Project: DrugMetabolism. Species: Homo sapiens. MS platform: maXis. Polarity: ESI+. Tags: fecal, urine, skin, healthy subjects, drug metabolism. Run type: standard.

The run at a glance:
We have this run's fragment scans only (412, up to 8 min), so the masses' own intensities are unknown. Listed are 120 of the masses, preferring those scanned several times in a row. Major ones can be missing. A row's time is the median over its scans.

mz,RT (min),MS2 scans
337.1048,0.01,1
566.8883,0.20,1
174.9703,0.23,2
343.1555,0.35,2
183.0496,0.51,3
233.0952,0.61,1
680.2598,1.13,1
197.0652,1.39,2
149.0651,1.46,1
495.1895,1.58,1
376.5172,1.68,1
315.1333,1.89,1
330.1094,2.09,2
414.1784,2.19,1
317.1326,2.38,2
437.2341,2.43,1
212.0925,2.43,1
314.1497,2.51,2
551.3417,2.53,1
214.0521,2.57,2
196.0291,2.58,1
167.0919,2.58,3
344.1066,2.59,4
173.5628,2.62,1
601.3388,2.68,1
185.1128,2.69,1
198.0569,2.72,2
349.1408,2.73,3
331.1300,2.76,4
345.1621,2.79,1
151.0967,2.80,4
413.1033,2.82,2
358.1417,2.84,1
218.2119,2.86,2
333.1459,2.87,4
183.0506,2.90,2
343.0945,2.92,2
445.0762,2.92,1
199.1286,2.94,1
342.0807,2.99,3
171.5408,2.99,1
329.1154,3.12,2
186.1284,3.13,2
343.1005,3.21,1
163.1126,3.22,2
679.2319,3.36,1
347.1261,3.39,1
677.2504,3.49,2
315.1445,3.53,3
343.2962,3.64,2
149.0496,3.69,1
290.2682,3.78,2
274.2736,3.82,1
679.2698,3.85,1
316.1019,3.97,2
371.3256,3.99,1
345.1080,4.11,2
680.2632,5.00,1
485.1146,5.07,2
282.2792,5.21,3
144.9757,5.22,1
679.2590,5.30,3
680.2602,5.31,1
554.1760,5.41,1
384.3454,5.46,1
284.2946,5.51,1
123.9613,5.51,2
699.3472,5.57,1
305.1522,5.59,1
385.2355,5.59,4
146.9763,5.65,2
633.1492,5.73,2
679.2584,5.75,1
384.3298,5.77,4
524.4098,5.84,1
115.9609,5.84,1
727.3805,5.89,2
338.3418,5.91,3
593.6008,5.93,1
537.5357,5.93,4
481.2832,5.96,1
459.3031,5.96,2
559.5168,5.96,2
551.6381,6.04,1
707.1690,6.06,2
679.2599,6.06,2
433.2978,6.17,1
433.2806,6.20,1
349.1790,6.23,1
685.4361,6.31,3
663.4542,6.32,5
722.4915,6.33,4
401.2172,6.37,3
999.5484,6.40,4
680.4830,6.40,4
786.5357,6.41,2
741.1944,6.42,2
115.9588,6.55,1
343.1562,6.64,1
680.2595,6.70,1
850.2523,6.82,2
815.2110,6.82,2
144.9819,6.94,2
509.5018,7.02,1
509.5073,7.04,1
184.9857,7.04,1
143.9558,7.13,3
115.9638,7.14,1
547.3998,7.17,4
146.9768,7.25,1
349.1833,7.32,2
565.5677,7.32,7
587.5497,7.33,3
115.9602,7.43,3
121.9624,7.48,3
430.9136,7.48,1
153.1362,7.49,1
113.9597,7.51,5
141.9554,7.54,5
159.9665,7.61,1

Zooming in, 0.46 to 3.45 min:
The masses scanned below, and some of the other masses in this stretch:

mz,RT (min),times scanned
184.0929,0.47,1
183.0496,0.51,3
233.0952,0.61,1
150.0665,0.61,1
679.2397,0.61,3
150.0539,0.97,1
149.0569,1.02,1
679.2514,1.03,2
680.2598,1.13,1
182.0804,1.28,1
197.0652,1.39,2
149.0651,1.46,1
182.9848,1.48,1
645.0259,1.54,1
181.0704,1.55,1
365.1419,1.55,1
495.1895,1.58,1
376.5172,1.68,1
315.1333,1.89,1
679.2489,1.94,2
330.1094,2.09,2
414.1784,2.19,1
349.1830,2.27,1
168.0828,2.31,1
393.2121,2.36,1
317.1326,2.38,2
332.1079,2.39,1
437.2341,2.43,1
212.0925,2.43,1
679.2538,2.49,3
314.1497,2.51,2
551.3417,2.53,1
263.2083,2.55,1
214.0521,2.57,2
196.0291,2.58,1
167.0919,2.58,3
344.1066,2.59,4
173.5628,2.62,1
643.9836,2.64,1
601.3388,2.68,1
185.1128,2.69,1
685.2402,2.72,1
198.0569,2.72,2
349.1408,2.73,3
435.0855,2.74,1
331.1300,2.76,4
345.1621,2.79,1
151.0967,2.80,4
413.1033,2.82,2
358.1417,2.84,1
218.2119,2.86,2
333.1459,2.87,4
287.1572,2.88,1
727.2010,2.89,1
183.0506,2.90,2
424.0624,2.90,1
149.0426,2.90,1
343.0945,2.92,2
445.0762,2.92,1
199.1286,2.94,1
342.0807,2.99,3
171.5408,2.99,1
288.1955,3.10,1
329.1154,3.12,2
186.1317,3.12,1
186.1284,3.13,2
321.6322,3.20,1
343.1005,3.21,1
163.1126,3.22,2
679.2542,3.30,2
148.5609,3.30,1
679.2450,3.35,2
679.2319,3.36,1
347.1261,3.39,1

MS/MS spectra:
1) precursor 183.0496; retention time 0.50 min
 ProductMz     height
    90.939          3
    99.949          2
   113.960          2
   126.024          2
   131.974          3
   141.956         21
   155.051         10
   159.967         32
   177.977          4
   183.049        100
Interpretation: Tentative composition C6H7N4O3+. A better scan would help confirm this.

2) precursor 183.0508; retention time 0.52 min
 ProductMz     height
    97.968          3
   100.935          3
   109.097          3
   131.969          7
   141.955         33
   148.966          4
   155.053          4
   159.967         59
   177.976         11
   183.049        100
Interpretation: Likely inorganic or metal-containing ion.

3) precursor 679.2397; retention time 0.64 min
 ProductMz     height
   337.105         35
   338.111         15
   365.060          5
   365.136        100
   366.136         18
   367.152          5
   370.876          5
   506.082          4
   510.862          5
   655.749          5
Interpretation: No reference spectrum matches. Ranked ion formulas (unconfirmed): C36H39O13+ 0.23.

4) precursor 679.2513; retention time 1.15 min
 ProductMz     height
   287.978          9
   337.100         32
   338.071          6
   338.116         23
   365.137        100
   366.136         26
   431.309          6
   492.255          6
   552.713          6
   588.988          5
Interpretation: Tentative composition C35H35N8O5S+. A better scan would help confirm this.
Possible structures for C35H34N8O5S [M+H]+ (probability):
- [C-]#[N+]C(=Cc1cc2c(s1)-c1ccc(N(C)CCOC(=O)NCc3ccc(COc4nc(N)nc5nc[nH]c45)cc3)cc1C2(C)C)C(=O)OC (0.16)
- COC(=O)C(C#N)=Cc1cc2c(s1)-c1ccc(N(C)CCOC(=O)NCc3ccc(COc4nc(N)nc5nc[nH]c45)cc3)cc1C2(C)C (0.07)
- none of these (0.77)

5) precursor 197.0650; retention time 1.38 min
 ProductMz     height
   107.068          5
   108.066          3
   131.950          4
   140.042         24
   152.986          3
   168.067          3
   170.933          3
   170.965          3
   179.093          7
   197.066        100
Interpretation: Ion formula C7H9N4O3+; adduct and structure open. A better scan would help confirm this.

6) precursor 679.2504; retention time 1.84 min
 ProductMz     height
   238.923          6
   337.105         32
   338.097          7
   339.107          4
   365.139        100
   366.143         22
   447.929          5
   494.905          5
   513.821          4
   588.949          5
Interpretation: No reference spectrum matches. No confident formula.

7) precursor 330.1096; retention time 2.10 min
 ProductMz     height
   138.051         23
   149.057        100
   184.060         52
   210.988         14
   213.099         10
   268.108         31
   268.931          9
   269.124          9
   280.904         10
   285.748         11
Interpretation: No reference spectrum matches. Ranked ion formulas (unconfirmed): C16H16N3O5+ 0.11.

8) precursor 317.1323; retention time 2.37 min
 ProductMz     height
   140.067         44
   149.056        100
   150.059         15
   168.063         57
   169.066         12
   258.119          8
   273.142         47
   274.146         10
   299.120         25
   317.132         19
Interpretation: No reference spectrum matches. No confident formula. Losses from the precursor: H2O to 299.120, CO2 to 273.142.

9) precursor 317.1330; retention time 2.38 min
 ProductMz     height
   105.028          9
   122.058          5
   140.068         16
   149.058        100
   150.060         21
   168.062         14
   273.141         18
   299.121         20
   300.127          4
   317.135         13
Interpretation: Tentative composition C16H22NaO5+. Another ion of the same compound would help confirm this.

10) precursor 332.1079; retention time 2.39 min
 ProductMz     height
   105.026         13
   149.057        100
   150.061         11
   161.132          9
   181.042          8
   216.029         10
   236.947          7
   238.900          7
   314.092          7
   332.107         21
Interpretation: Ion C16H18N3O3S+, likely [M+H]+ of C16H17N3O3S; structure open. A better scan would help confirm this.
Possible structures for C16H17N3O3S [M+H]+ (probability):
- COc1c(C)cnc(CS(=O)c2nc3ccc(O)cc3[nH]2)c1C (0.40)
- COc1c(C)cnc(CS(=O)c2nc3c([nH]2)C=CCC3=O)c1C (0.12)
- none of these (0.48)
Fragment ions:
- 181.042 C8H9N2OS+ (C8H9NO2 lost)
- 314.092 C16H16N3O2S+ (H2O lost)
- 332.107 precursor

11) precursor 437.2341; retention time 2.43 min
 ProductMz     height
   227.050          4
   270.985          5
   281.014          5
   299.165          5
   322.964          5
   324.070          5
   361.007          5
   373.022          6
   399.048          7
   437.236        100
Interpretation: Ion formula C18H38NaO10+; adduct and structure open. Another ion of the same compound would help confirm this.

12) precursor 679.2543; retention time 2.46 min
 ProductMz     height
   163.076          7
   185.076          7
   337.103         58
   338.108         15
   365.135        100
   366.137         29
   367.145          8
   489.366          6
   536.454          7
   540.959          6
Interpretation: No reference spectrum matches. Ranked ion formulas (unconfirmed): C31H44NaO15+ 0.09.

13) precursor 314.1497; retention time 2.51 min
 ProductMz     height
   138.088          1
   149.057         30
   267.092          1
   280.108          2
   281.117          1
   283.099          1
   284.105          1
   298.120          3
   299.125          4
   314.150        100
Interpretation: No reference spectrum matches. Ranked ion formulas (unconfirmed): C17H20N3O3+ 0.69. Top candidate: [M+H]+ of C17H19N3O3. Assuming C17H20N3O3+: peaks explained: 298.120 C16H16N3O3+, 280.108 C16H14N3O2+, 138.088 C3H12N3O3+.

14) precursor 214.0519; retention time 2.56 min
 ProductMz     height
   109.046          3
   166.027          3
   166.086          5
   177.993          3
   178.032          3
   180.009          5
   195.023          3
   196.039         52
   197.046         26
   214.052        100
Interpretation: Tentative composition C9H12NO3S+. A better scan would help confirm this.

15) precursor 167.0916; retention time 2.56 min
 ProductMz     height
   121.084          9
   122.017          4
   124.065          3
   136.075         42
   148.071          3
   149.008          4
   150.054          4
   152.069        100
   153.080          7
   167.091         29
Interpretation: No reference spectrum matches. Ranked ion formulas (unconfirmed): C7H11N4O+ 0.14.

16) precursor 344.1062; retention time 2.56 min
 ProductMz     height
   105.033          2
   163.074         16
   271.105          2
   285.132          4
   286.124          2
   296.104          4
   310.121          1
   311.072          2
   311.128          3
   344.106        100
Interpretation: [M+H-H2O]+ of C17H19N3O4S; best candidate, uncertain: 5-hydroxyomeprazole, COc1ccc2nc([S+]([O-])Cc3ncc(CO)c(OC)c3C)[nH]c2c1. A better scan would help confirm this.
Possible structures for C17H19N3O4S [M+H-H2O]+ (probability):
- 5-hydroxyomeprazole, COc1ccc2nc([S+]([O-])Cc3ncc(CO)c(OC)c3C)[nH]c2c1 (0.54)
- COc1ccc2nc([S+]([O-])Cc3c(C)c(OC)c(C)c[n+]3[O-])[nH]c2c1 (0.03)
- none of these (0.43)
Fragment ions:
- 105.033 C7H5O+
- 163.074 C10H11O2+ (C7H7N3OS lost)
- 271.105 C15H15N2O3+ (C2H3NS lost)
- 344.106 precursor

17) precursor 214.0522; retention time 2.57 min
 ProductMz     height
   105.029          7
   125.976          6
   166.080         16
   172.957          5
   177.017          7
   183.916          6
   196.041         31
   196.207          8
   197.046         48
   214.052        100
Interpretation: Tentative composition C9H12NO3S+. A better scan would help confirm this.

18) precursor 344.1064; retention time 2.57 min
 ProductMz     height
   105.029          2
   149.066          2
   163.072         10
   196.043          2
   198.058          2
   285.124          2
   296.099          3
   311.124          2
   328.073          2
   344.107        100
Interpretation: [M+H-H2O]+ of C17H19N3O4S; best candidate, uncertain: 5-hydroxyomeprazole, COc1ccc2nc([S+]([O-])Cc3ncc(CO)c(OC)c3C)[nH]c2c1. A better scan would help confirm this.
Possible structures for C17H19N3O4S [M+H-H2O]+ (probability):
- 5-hydroxyomeprazole, COc1ccc2nc([S+]([O-])Cc3ncc(CO)c(OC)c3C)[nH]c2c1 (0.54)
- COc1ccc2nc([S+]([O-])Cc3c(C)c(OC)c(C)c[n+]3[O-])[nH]c2c1 (0.03)
- none of these (0.43)
Fragment ions:
- 105.029 C2H5N2O3+
- 196.043 C9H10NO2S+ (C8H8N2O lost)
- 198.058 C9H12NO2S+ (C8H6N2O lost)
- 285.124 C16H17N2O3+ (CHNS lost)
- 296.099 C16H14N3O3+ (CH4S lost)
- 328.073 C16H14N3O3S+ (CH4 lost)
- 344.107 precursor

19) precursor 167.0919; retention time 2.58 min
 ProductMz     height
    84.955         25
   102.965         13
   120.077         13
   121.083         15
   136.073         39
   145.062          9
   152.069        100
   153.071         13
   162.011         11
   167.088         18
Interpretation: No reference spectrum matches. Ranked ion formulas (unconfirmed): C6H15O5+ 0.33.

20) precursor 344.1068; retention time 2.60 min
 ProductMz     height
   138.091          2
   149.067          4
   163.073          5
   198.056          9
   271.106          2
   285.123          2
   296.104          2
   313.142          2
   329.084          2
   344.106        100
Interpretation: Tentative composition C17H18N3O3S+.
Fragment ions:
- 138.091 C8H12NO+
- 271.106 C15H15N2O3+ (C2H3NS lost)
- 285.123 C16H17N2O3+ (CHNS lost)
- 344.106 precursor

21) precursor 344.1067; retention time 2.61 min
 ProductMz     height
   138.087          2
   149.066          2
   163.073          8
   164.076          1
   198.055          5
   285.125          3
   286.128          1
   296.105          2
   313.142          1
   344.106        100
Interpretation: [M+H-H2O]+ of C17H19N3O4S; best candidate, uncertain: 5-hydroxyomeprazole, COc1ccc2nc([S+]([O-])Cc3ncc(CO)c(OC)c3C)[nH]c2c1. A better scan would help confirm this.
Possible structures for C17H19N3O4S [M+H-H2O]+ (probability):
- 5-hydroxyomeprazole, COc1ccc2nc([S+]([O-])Cc3ncc(CO)c(OC)c3C)[nH]c2c1 (0.54)
- COc1ccc2nc([S+]([O-])Cc3c(C)c(OC)c(C)c[n+]3[O-])[nH]c2c1 (0.03)
- none of these (0.43)
Fragment ions:
- 198.055 C12H8NO2+ (C5H10N2OS lost)
- 285.125 C16H17N2O3+ (CHNS lost)

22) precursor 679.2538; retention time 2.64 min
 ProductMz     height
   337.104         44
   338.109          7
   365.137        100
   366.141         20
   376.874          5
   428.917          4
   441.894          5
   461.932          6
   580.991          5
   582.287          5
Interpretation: Tentative composition C38H40NaO10+. Another ion of the same compound would help confirm this.

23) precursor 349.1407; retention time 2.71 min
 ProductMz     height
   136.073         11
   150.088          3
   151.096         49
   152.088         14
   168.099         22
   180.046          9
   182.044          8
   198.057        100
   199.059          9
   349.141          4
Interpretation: Tentative composition C20H22NaO4+. Another ion of the same compound would help confirm this. Some main peaks are unassigned, so the spectrum may be mixed.

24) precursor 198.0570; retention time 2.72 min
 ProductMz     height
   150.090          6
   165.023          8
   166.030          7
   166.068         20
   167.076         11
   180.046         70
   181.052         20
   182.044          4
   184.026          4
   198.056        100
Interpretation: Tentative composition C9H12NO2S+.
Fragment ions:
- 150.090 C9H12NO+ (OS lost)
- 166.030 C8H8NOS+ (CH4O lost)
- 180.046 C9H10NOS+ (H2O lost)
- 198.056 precursor

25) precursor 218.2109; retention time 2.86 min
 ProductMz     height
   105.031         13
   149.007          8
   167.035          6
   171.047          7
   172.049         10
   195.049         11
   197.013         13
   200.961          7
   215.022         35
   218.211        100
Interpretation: Tentative composition C12H28NO2+. A better scan would help confirm this.

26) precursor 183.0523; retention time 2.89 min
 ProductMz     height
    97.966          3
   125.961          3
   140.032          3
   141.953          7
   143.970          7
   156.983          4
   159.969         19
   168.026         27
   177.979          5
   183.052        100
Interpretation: Likely inorganic or metal-containing ion. A better scan would help confirm this.

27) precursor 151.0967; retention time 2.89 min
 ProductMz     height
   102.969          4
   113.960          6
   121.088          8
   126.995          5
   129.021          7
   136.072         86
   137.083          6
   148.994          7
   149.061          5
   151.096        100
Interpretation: Tentative composition C6H15O4+. A better scan would help confirm this.
Possible structures for C6H14O4 [M+H]+ (probability):
- Triethylene glycol, OCCOCCOCCO (0.09)
- 4-(hydroxymethyl)pentane-1,2,5-triol, OCC(O)CC(CO)CO (0.03)
- none of these (0.88)

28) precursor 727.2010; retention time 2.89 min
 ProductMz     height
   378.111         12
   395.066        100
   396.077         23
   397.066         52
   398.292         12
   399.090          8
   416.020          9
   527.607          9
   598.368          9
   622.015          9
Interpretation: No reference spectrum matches. Ranked ion formulas (unconfirmed): C32H39O19+ 0.10.

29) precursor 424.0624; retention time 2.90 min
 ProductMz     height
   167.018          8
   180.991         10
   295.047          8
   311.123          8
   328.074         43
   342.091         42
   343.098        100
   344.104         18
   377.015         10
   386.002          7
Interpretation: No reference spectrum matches. Ranked ion formulas (unconfirmed): C17H18N3O6S2+ 0.19.

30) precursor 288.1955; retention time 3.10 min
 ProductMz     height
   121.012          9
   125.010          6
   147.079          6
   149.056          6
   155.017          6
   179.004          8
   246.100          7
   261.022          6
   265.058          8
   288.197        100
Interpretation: Tentative composition C18H26NO2+. A better scan would help confirm this.

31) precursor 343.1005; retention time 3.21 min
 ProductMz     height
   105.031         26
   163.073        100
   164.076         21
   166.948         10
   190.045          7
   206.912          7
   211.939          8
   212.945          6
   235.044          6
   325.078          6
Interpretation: Tentative composition C15H19O9+. This spectrum alone may not be enough to confirm it.
Possible structures for C15H20O10 [M+H-H2O]+ (probability):
- COc1cc(C(=O)OCC2OC(O)C(O)C(O)C2O)cc(OC)c1O (0.21)
- none of these (0.79)
Fragment ions:
- 163.073 C10H11O2+ (C5H8O7 lost)
- 235.044 C8H11O8+ (C7H8O lost)

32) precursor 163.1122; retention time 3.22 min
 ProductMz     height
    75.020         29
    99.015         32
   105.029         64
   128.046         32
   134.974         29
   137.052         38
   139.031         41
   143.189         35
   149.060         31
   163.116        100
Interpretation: Tentative composition C11H15O+. A better scan would help confirm this.

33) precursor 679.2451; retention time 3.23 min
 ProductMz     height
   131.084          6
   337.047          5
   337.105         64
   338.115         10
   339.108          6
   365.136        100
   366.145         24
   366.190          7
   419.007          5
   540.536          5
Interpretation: Tentative composition C35H35N8O5S+.
Possible structures for C35H34N8O5S [M+H]+ (probability):
- [C-]#[N+]C(=Cc1cc2c(s1)-c1ccc(N(C)CCOC(=O)NCc3ccc(COc4nc(N)nc5nc[nH]c45)cc3)cc1C2(C)C)C(=O)OC (0.32)
- COC(=O)C(C#N)=Cc1cc2c(s1)-c1ccc(N(C)CCOC(=O)NCc3ccc(COc4nc(N)nc5nc[nH]c45)cc3)cc1C2(C)C (0.07)
- none of these (0.61)
Fragment ions:
- 131.084 C10H11+

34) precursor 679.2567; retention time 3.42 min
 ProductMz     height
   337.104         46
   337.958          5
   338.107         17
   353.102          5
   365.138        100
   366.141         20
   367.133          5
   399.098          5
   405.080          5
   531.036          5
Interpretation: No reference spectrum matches. Ranked ion formulas (unconfirmed): C26H48O18P+ 0.20.

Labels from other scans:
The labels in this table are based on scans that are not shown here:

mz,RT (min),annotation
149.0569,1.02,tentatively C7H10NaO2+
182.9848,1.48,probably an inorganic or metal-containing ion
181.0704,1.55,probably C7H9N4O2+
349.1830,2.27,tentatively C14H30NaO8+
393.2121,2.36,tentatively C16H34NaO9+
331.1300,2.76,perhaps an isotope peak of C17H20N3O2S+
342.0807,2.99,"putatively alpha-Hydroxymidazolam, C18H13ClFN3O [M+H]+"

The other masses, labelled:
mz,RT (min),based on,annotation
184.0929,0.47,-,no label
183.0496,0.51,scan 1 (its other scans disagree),tentatively C6H7N4O3+
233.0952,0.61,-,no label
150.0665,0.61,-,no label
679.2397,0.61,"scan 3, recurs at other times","no label (perhaps background, or a peak's tail)"
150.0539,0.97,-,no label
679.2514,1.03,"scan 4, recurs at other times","tentatively C35H35N8O5S+ (perhaps background, or a peak's tail)"
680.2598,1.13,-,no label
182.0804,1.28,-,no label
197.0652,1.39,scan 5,probably C7H9N4O3+
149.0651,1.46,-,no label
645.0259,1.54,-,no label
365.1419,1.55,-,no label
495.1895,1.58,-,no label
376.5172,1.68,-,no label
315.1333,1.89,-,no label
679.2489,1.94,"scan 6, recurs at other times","no label (perhaps background, or a peak's tail)"
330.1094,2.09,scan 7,no label
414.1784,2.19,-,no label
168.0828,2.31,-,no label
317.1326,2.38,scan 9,tentatively C16H22NaO5+
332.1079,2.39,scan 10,probably C16H17N3O3S [M+H]+
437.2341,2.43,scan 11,probably C18H38NaO10+
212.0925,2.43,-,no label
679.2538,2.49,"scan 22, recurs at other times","tentatively C38H40NaO10+ (perhaps background, or a peak's tail)"
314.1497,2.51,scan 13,no label
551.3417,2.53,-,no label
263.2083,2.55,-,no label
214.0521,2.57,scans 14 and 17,tentatively C9H12NO3S+
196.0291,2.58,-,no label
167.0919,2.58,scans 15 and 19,no label
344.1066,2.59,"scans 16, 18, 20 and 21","tentatively 5-hydroxyomeprazole, C17H19N3O4S [M+H-H2O]+"
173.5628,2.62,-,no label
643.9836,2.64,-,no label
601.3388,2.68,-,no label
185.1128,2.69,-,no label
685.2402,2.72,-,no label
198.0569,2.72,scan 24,tentatively C9H12NO2S+
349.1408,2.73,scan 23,tentatively C20H22NaO4+ (the spectrum may be mixed)
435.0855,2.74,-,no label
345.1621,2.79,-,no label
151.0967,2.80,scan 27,tentatively C6H15O4+
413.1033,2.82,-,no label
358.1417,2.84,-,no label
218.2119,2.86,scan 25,tentatively C12H28NO2+
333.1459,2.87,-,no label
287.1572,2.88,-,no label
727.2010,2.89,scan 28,no label
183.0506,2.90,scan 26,probably an inorganic or metal-containing ion
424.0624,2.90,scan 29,no label
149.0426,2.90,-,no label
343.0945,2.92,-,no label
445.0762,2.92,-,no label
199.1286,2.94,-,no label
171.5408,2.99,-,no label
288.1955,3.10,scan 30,tentatively C18H26NO2+
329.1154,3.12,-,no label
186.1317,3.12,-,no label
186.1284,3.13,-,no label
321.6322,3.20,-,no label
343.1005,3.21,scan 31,tentatively C15H19O9+
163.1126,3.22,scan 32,tentatively C11H15O+
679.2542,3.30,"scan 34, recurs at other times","no label (perhaps background, or a peak's tail)"
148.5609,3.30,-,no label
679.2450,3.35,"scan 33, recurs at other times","tentatively C35H35N8O5S+ (perhaps background, or a peak's tail)"
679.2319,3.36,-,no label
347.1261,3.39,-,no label